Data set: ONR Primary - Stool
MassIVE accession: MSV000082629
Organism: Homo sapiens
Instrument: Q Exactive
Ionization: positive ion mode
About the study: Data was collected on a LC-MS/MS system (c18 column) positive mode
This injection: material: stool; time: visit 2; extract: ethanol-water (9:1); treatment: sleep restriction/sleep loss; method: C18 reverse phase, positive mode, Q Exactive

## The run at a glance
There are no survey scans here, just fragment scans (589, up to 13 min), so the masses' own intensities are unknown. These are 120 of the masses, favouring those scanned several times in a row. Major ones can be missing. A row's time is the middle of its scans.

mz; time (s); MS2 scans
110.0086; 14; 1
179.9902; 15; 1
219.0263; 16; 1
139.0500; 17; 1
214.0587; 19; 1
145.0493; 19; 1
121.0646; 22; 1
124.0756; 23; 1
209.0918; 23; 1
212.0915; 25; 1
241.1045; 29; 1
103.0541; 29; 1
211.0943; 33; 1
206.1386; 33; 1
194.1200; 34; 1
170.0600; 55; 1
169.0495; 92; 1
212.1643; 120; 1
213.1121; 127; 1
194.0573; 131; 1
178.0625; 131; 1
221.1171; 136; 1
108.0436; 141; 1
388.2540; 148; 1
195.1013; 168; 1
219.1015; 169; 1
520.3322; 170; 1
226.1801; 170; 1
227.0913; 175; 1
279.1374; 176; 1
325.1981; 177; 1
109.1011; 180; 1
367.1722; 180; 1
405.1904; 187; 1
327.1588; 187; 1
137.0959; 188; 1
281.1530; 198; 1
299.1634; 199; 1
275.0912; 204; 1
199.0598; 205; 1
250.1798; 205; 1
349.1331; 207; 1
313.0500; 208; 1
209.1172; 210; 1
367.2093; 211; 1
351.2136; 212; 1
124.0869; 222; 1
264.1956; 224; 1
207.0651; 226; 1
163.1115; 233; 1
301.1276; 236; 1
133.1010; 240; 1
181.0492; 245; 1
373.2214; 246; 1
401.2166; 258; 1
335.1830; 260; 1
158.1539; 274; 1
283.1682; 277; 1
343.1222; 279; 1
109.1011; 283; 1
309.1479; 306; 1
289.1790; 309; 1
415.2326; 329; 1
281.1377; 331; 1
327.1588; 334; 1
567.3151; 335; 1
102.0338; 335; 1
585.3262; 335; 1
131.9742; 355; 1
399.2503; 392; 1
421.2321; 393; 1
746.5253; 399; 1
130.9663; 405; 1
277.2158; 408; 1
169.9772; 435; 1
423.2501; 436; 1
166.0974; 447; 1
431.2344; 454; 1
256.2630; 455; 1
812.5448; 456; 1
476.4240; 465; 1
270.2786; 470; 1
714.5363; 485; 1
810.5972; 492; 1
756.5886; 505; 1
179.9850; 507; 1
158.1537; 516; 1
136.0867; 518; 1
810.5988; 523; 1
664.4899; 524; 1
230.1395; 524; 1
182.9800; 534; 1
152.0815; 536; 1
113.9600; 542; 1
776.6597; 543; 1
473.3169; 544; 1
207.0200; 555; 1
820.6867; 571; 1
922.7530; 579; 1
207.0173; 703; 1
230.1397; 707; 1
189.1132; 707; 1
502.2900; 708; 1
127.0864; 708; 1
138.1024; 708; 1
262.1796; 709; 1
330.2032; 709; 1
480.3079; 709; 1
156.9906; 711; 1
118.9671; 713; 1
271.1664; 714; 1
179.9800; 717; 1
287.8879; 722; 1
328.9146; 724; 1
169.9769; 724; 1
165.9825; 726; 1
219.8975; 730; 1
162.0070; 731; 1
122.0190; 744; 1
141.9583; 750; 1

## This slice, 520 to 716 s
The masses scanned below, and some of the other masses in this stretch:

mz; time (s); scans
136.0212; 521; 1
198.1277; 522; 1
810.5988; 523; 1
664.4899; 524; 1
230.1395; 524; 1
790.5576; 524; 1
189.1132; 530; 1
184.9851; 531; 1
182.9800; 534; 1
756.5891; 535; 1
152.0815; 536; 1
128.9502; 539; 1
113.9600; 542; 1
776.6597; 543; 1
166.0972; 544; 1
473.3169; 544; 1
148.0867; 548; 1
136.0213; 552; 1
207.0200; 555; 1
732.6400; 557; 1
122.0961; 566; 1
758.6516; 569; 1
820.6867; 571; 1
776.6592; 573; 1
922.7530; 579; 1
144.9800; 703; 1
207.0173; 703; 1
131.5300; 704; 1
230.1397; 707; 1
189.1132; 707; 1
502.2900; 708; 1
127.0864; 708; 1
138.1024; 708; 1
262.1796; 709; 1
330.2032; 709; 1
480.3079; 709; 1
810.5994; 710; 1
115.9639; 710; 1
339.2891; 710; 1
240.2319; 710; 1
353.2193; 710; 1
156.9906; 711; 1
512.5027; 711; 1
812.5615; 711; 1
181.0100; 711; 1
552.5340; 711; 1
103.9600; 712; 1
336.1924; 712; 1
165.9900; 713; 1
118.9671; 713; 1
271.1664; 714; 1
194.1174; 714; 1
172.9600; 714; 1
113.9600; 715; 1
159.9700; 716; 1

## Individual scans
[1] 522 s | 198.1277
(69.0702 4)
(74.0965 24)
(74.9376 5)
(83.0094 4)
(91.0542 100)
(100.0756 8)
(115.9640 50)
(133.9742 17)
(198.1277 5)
Composition C14H16N+; not identified further. Likely class: Benzene and substituted derivatives.
Assigned peaks:
- m/z 198.1277 C14H16N+ precursor
- m/z 91.0542 C7H7+

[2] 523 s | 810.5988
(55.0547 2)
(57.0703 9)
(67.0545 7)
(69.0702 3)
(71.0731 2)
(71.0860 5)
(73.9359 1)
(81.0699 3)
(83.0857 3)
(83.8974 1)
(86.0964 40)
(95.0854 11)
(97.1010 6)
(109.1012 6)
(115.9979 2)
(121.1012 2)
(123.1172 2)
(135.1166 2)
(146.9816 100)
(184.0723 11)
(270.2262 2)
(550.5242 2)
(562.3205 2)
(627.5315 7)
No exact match. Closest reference: PC 34:1 ([M+Na]+ 782.5670), shifted by +28.0313 (+C2H4). Formula C44H86NO8P, [M+Na]+. The link is tentative.
Assigned peaks:
- m/z 627.5315 C39H72NaO4+
- m/z 146.9816 C2H5NaO4P+
- m/z 135.1166 C10H15+
- m/z 123.1172 C9H15+
- m/z 121.1012 C9H13+
- m/z 109.1012 C8H13+
- m/z 97.1010 C7H13+
- m/z 95.0854 C7H11+
- m/z 86.0964 C5H12N+
- m/z 83.0857 C6H11+
- m/z 81.0699 C6H9+
- m/z 71.0860 C5H11+

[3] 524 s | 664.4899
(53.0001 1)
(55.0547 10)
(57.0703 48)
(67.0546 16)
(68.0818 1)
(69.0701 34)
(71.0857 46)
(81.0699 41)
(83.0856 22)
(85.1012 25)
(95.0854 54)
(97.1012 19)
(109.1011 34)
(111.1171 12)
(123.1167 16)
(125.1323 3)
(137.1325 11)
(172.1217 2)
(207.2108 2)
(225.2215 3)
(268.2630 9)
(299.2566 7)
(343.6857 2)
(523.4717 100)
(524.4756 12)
[M+H]+ of PE 30:0, C35H70NO8P (rule-based lipid annotation). Sum composition; the individual chains are not resolved.
Assigned peaks:
- m/z 523.4717 C33H63O4+
- m/z 268.2630 C17H34NO+
- m/z 137.1325 C10H17+
- m/z 123.1167 C9H15+
- m/z 111.1171 C8H15+
- m/z 109.1011 C8H13+
- m/z 97.1012 C7H13+
- m/z 95.0854 C7H11+
- m/z 85.1012 C6H13+
- m/z 83.0856 C6H11+
- m/z 81.0699 C6H9+
- m/z 71.0857 C5H11+
- m/z 69.0701 C5H9+
- m/z 67.0546 C5H7+
- m/z 57.0703 C4H9+
- m/z 55.0547 C4H7+

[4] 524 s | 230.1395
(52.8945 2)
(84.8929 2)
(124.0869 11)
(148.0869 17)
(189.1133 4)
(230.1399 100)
Composition C12H16N5+; not identified further. A better scan would help confirm this.
Assigned peaks:
- m/z 230.1399 C12H16N5+ precursor
- m/z 189.1133 C10H13N4+
- m/z 148.0869 C8H10N3+
- m/z 124.0869 C6H10N3+

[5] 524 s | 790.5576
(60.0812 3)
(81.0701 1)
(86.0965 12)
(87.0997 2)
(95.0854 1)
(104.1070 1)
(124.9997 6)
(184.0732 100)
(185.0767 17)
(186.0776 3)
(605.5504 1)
Ion C42H81NO10P+, likely [M+H]+ of C42H80NO10P; structure open. Likely class: Glycerophospholipids.
Assigned peaks:
- m/z 184.0732 C5H15NO4P+
- m/z 124.9997 C2H6O4P+
- m/z 86.0965 C5H12N+

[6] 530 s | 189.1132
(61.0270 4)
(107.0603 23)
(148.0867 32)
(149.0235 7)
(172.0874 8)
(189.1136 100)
Composition C10H13N4+; not identified further.
Assigned peaks:
- m/z 189.1136 C10H13N4+ precursor
- m/z 172.0874 C10H10N3+
- m/z 148.0867 C8H10N3+
- m/z 107.0603 C6H7N2+

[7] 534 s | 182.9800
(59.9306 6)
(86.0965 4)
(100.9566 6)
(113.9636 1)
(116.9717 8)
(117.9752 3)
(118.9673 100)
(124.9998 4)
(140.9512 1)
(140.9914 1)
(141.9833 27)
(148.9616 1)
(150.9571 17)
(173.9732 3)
Reads as inorganic or metal-containing ion.

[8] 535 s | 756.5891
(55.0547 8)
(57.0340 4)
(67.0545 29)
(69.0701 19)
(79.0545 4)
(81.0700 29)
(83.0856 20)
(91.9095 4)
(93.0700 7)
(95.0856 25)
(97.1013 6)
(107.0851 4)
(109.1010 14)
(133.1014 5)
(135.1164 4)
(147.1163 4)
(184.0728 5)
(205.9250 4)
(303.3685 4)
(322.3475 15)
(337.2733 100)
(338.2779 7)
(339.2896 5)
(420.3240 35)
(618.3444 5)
Composition C43H83NO7P+; not identified further.
Assigned peaks:
- m/z 420.3240 C22H47NO4P+
- m/z 339.2896 C21H39O3+
- m/z 337.2733 C21H37O3+
- m/z 322.3475 C22H44N+
- m/z 184.0728 C5H15NO4P+
- m/z 147.1163 C11H15+
- m/z 135.1164 C10H15+
- m/z 133.1014 C10H13+
- m/z 109.1010 C8H13+
- m/z 107.0851 C8H11+
- m/z 97.1013 C7H13+
- m/z 95.0856 C7H11+
- m/z 93.0700 C7H9+
- m/z 83.0856 C6H11+
- m/z 81.0700 C6H9+
- m/z 69.0701 C5H9+
- m/z 67.0545 C5H7+
- m/z 57.0340 C3H5O+
- m/z 55.0547 C4H7+

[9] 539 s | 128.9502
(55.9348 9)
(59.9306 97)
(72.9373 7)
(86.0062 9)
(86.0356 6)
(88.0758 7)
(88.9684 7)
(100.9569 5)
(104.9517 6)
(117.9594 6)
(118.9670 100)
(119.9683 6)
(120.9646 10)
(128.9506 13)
Reads as inorganic or metal-containing ion.

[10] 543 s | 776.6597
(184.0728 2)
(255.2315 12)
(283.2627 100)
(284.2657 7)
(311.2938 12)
Ion formula probably C44H90NO9+.
Assigned peaks:
- m/z 311.2938 C20H39O2+
- m/z 283.2627 C18H35O2+
- m/z 255.2315 C16H31O2+

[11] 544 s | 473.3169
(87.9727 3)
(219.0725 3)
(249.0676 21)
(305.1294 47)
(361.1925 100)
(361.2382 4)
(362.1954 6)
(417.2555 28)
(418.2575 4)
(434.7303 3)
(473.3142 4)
Ion C29H46O3P+, likely [M+H]+ of C29H45O3P; structure open. Likely class: Benzene and substituted derivatives.
Assigned peaks:
- m/z 473.3142 C29H46O3P+ precursor
- m/z 417.2555 C25H38O3P+
- m/z 361.1925 C21H30O3P+
- m/z 305.1294 C17H22O3P+
- m/z 249.0676 C13H14O3P+
Ranked candidates for C29H45O3P [M+H]+:
- CC(C)(C)c1ccc(OP(C)(=O)Oc2ccc(C(C)(C)C)cc2C(C)(C)C)c(C(C)(C)C)c1: 0.25
- bis(2,4-ditert-butylphenyl) methyl phosphite, COP(Oc1ccc(C(C)(C)C)cc1C(C)(C)C)Oc1ccc(C(C)(C)C)cc1C(C)(C)C: 0.14
- Cc1cc(C(C)(C)C)c(OP(O)Oc2ccc(C(C)(C)C)cc2C(C)(C)C)c(C(C)(C)C)c1: 0.11
- other: 0.50

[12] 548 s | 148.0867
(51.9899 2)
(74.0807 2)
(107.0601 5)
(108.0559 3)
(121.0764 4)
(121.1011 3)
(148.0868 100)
Composition C8H10N3+; not identified further.
Assigned peaks:
- m/z 148.0868 C8H10N3+ precursor
- m/z 121.0764 C7H9N2+
- m/z 108.0559 C5H6N3+
- m/z 107.0601 C6H7N2+

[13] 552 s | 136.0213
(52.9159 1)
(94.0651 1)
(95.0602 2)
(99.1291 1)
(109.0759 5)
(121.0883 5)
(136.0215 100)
Ion formula probably C7H6NS+.

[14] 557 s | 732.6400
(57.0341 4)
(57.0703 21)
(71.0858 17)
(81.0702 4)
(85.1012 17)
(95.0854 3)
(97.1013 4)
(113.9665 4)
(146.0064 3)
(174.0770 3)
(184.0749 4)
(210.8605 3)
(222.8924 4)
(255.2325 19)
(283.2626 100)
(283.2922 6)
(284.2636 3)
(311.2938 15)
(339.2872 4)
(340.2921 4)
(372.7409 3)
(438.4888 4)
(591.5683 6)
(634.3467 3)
Tentative formulas, best first: C48H82N3O2+, score 0.55. Under C48H82N3O2+: fragment formulas: 311.2938 C20H39O2+, 283.2626 C18H35O2+, 255.2325 C16H31O2+, 184.0749 C12H10NO+, 85.1012 C6H13+, 81.0702 C6H9+, 71.0858 C5H11+, 57.0703 C4H9+, 57.0341 C3H5O+.

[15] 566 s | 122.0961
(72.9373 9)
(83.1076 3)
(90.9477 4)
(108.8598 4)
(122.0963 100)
Ion formula probably C8H12N+. A better scan would help confirm this.

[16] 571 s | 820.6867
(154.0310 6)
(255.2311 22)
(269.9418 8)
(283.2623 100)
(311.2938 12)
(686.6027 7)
Tentatively CCCCCCCCCCCCCCCC(=O)OCCOCCOCCOCCOCCOCCOCCOC(=O)CCCCCCCCCCCCCCC or a related isomer (C46H90O10, [M+NH4]+).
Assigned peaks:
- m/z 311.2938 C20H39O2+
- m/z 283.2623 C18H35O2+
- m/z 255.2311 C16H31O2+

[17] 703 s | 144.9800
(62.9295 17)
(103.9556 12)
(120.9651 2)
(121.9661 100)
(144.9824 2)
Reads as inorganic or metal-containing ion. A better scan would help confirm this.

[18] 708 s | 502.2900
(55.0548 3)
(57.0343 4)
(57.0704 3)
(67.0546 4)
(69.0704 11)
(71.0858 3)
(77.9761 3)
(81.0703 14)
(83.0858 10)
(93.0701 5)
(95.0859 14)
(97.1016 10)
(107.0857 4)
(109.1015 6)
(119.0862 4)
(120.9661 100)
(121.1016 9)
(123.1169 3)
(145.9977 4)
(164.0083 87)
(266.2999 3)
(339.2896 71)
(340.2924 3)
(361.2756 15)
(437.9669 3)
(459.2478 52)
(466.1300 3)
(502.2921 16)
Composition C23H46NNaO7P+; not identified further. Likely class: Glycerophospholipids.
Assigned peaks:
- m/z 502.2921 C23H46NNaO7P+ precursor
- m/z 459.2478 C21H41NaO7P+
- m/z 339.2896 C21H39O3+
- m/z 164.0083 C2H8NNaO4P+
- m/z 145.9977 C2H6NNaO3P+
- m/z 121.1016 C9H13+
- m/z 109.1015 C8H13+
- m/z 107.0857 C8H11+
- m/z 97.1016 C7H13+
- m/z 95.0859 C7H11+
- m/z 93.0701 C7H9+
- m/z 83.0858 C6H11+
- m/z 81.0703 C6H9+
- m/z 69.0704 C5H9+
- m/z 67.0546 C5H7+
- m/z 57.0343 C3H5O+

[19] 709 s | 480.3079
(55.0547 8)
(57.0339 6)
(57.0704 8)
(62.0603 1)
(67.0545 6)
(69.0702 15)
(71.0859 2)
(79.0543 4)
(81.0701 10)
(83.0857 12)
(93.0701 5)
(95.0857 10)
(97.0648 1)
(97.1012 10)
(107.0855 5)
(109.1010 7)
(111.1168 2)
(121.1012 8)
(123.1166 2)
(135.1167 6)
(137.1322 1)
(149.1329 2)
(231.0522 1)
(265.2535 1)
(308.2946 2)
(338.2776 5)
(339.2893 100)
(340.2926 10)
Level 3: LPE 18:1 | C23H46NO7P | [M+H]+. The chain is known only by its carbons and double bonds.
Assigned peaks:
- m/z 339.2893 C21H39O3+
- m/z 135.1167 C10H15+
- m/z 121.1012 C9H13+
- m/z 109.1010 C8H13+
- m/z 107.0855 C8H11+
- m/z 97.1012 C7H13+
- m/z 95.0857 C7H11+
- m/z 93.0701 C7H9+
- m/z 83.0857 C6H11+
- m/z 81.0701 C6H9+
- m/z 79.0543 C6H7+
- m/z 69.0702 C5H9+
- m/z 67.0545 C5H7+
- m/z 57.0704 C4H9+
- m/z 57.0339 C3H5O+
- m/z 55.0547 C4H7+

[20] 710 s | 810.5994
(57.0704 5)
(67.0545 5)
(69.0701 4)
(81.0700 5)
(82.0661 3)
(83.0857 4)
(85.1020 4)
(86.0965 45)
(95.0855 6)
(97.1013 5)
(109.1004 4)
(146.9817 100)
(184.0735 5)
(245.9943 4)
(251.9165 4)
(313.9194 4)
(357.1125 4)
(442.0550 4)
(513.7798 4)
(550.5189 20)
Composition C46H85NO8P+; not identified further. A better scan would help confirm this. Some main peaks are unassigned, so the spectrum may be mixed.

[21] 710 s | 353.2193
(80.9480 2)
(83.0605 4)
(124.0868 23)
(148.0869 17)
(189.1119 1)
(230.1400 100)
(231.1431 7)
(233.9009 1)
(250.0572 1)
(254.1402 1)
Ion formula probably C18H25N8+. Another ion of the same compound would help confirm this.
Assigned peaks:
- m/z 230.1400 C12H16N5+
- m/z 148.0869 C8H10N3+
- m/z 124.0868 C6H10N3+

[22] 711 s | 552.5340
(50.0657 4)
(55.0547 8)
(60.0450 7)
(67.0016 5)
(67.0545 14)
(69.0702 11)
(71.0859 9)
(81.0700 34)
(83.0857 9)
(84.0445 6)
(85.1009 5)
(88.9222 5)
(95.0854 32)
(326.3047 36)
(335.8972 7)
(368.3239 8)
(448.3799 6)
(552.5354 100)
Ion formula probably C35H70NO3+.
Assigned peaks:
- m/z 552.5354 C35H70NO3+ precursor
- m/z 326.3047 C20H40NO2+
- m/z 95.0854 C7H11+
- m/z 85.1009 C6H13+
- m/z 84.0445 C4H6NO+
- m/z 83.0857 C6H11+
- m/z 81.0700 C6H9+
- m/z 71.0859 C5H11+
- m/z 69.0702 C5H9+
- m/z 67.0545 C5H7+
- m/z 60.0450 C2H6NO+
- m/z 55.0547 C4H7+

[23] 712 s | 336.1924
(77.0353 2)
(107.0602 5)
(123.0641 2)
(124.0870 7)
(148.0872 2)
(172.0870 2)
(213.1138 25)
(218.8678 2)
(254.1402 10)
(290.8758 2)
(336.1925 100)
Ion formula probably C18H22N7+.
Assigned peaks:
- m/z 336.1925 C18H22N7+ precursor
- m/z 254.1402 C14H16N5+
- m/z 213.1138 C12H13N4+
- m/z 172.0870 C10H10N3+
- m/z 148.0872 C8H10N3+
- m/z 124.0870 C6H10N3+
- m/z 107.0602 C6H7N2+

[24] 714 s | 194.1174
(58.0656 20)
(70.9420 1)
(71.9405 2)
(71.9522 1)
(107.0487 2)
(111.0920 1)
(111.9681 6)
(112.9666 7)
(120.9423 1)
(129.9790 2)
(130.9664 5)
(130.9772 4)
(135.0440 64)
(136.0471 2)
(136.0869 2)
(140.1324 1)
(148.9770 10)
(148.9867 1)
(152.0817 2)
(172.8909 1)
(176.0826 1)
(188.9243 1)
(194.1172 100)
Ion C11H16NO2+, likely [M]+ of C11H16NO2; structure open.
Assigned peaks:
- m/z 194.1172 C11H16NO2+ precursor
- m/z 135.0440 C8H7O2+
- m/z 58.0656 C3H8N+
Ranked candidates for C11H16NO2 [M]+:
- (4-carboxyphenyl)methyl-trimethylazanium, C[N+](C)(C)Cc1ccc(C(=O)O)cc1: 0.33
- other: 0.67

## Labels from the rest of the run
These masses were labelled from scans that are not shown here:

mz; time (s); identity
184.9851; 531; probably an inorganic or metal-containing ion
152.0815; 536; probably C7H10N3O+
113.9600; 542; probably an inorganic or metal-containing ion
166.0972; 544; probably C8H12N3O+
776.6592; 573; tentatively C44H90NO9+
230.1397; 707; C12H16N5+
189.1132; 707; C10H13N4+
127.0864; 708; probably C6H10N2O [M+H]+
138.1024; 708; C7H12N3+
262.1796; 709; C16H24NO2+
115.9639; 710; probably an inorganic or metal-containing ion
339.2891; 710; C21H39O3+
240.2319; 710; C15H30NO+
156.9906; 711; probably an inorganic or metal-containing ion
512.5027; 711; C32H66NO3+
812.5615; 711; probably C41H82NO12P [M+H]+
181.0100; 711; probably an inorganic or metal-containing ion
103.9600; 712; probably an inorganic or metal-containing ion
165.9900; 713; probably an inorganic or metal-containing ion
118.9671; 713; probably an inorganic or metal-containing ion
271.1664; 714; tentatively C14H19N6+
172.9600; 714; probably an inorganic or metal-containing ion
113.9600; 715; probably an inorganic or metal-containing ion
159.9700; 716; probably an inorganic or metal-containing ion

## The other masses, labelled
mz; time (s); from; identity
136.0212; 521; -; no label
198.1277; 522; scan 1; C14H16N+
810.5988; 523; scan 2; probably C44H86NO8P [M+Na]+
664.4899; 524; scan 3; PE 30:0, C35H70NO8P [M+H]+
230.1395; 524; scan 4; probably C12H16N5+
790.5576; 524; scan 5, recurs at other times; probably C42H80NO10P [M+H]+ (perhaps background, or a peak's tail)
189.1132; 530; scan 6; C10H13N4+
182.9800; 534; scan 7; probably an inorganic or metal-containing ion
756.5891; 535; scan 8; C43H83NO7P+
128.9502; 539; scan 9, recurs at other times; probably an inorganic or metal-containing ion (perhaps background, or a peak's tail)
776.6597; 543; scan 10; tentatively C44H90NO9+
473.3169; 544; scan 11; probably C29H45O3P [M+H]+
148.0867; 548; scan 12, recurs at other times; C8H10N3+ (perhaps background, or a peak's tail)
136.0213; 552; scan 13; tentatively C7H6NS+
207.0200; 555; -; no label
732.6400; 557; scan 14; no label
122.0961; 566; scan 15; tentatively C8H12N+
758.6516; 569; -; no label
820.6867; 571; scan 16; tentatively CCCCCCCCCCCCCCCC(=O)OCCOCCOCCOCCOCCOCCOCCOC(=O)CCCCCCCCCCCCCCC or an isomer, C46H90O10 [M+NH4]+, usually a lab contaminant
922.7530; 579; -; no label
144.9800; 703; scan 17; probably an inorganic or metal-containing ion
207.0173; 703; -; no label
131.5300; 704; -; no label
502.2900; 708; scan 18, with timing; probably [M+Na]+ of the molecule that gives 480.3079 (LPE 18:1)
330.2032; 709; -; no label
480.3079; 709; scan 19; LPE 18:1, C23H46NO7P [M+H]+
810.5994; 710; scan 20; probably C46H85NO8P+ (the spectrum may be mixed)
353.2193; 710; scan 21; tentatively C18H25N8+
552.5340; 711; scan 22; tentatively C35H70NO3+
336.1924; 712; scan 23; tentatively C18H22N7+
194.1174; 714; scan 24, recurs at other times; probably C11H16NO2 [M]+ (perhaps background, or a peak's tail)

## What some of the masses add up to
- At 709 s, 2 masses probably come from one molecule, LPE 18:1 (C23H46NO7P): 480.3079 [M+H]+ and 502.2900 [M+Na]+.